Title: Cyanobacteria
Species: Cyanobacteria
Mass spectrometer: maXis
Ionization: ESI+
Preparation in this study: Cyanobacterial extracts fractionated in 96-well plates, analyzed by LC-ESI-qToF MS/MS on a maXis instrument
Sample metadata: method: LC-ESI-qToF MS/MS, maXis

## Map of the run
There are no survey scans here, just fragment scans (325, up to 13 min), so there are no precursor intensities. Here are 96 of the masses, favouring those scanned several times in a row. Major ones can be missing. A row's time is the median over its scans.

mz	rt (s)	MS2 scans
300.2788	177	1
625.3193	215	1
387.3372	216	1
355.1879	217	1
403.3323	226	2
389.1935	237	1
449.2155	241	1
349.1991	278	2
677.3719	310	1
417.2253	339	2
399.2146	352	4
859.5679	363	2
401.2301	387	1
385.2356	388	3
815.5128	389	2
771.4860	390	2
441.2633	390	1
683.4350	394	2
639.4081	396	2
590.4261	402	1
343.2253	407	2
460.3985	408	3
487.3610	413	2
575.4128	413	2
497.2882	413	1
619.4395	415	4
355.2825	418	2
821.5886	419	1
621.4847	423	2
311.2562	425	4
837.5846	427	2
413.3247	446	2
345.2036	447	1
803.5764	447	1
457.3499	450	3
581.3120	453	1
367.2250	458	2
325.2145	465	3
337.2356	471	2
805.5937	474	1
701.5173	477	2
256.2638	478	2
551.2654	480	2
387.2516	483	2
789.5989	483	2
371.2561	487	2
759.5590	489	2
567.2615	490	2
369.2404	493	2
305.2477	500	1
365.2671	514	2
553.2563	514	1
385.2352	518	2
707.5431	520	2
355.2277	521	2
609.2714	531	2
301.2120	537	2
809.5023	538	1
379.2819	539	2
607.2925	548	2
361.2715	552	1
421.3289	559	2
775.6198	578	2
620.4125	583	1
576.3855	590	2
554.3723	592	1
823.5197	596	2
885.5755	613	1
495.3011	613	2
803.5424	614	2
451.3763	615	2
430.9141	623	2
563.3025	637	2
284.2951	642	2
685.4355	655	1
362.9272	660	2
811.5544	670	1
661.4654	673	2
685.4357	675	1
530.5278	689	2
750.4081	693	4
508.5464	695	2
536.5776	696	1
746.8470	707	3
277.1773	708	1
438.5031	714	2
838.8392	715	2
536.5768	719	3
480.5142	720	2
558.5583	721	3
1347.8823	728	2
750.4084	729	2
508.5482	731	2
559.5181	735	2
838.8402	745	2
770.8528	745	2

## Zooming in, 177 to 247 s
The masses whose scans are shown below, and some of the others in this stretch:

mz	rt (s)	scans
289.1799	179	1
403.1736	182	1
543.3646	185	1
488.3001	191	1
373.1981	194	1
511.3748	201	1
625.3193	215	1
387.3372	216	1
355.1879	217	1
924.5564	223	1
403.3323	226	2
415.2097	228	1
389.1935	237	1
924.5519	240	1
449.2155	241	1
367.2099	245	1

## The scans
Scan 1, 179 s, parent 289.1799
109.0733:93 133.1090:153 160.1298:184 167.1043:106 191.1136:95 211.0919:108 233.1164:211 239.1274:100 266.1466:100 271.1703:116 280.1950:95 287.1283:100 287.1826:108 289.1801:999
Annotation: Tentative composition C18H25O3+.

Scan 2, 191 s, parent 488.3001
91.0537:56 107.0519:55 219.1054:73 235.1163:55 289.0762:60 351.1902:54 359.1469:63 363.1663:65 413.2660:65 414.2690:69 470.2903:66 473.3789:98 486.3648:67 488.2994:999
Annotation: Tentative composition C26H43NNaO6+. This scan alone may not settle the call.

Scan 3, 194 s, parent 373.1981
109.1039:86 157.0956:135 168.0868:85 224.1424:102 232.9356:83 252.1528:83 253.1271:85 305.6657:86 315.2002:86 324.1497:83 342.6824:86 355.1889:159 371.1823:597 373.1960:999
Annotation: Tentative composition C20H30NaO5+. This scan alone may not settle the call.

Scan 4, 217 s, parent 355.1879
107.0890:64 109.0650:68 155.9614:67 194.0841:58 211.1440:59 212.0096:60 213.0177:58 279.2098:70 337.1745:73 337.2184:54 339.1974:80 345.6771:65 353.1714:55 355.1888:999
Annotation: Tentative composition C20H28NaO4+. This scan alone may not settle the call.

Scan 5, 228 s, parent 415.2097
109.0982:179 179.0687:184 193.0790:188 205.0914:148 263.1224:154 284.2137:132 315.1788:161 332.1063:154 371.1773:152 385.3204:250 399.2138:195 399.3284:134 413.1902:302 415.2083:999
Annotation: Tentative composition C24H31O6+. This scan alone may not settle the call. Much of the strong signal is not assigned to this ion.

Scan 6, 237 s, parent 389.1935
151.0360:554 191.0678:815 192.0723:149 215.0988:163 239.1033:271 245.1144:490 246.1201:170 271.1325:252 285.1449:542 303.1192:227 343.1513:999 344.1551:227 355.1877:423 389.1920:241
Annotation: Tentative composition C20H30NaO6+.
Peak assignments:
- m/z 151.0360 C6H8NaO3+
- m/z 191.0678 C9H12NaO3+
- m/z 239.1033 C14H16NaO2+
- m/z 285.1449 C16H22NaO3+
- m/z 343.1513 C18H24NaO5+ loss of C2H6O
- m/z 389.1920 C20H30NaO6+ (precursor)

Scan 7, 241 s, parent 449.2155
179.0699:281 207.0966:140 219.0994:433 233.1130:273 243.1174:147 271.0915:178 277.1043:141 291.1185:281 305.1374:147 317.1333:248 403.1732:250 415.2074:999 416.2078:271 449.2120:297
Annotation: Tentative composition C22H34NaO8+. Another ion of the same compound would help confirm this.
Peak assignments:
- m/z 179.0699 C10H11O3+
- m/z 207.0966 C10H16NaO3+
- m/z 233.1130 C12H18NaO3+
- m/z 271.0915 C14H16NaO4+
- m/z 291.1185 C14H20NaO5+
- m/z 317.1333 C16H22NaO5+
- m/z 403.1732 C20H28NaO7+ loss of C2H6O
- m/z 449.2120 C22H34NaO8+ (precursor)

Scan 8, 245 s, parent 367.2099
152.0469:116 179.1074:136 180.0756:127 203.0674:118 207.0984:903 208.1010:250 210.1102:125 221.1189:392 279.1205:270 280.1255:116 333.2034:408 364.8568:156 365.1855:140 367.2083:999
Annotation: A weak lead: FA 18:2;O4, C18H32O6, [M+Na]+. This scan alone may not settle the call.
Peak assignments:
- m/z 179.1074 C11H15O2+
- m/z 207.0984 C10H16NaO3+
- m/z 279.1205 C13H20NaO5+ loss of C5H12O
- m/z 367.2083 C18H32NaO6+ (precursor)

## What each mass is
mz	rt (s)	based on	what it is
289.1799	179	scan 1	tentatively C18H25O3+
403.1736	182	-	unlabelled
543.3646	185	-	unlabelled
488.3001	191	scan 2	tentatively C26H43NNaO6+
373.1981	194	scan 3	tentatively C20H30NaO5+
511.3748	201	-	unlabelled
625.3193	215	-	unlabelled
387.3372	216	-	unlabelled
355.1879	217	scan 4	tentatively C20H28NaO4+
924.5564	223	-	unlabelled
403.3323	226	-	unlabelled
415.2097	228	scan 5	tentatively C24H31O6+ (the spectrum may be mixed)
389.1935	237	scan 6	tentatively C20H30NaO6+
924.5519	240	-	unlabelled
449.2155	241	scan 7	tentatively C22H34NaO8+
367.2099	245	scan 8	tentatively FA 18:2;O4, C18H32O6 [M+Na]+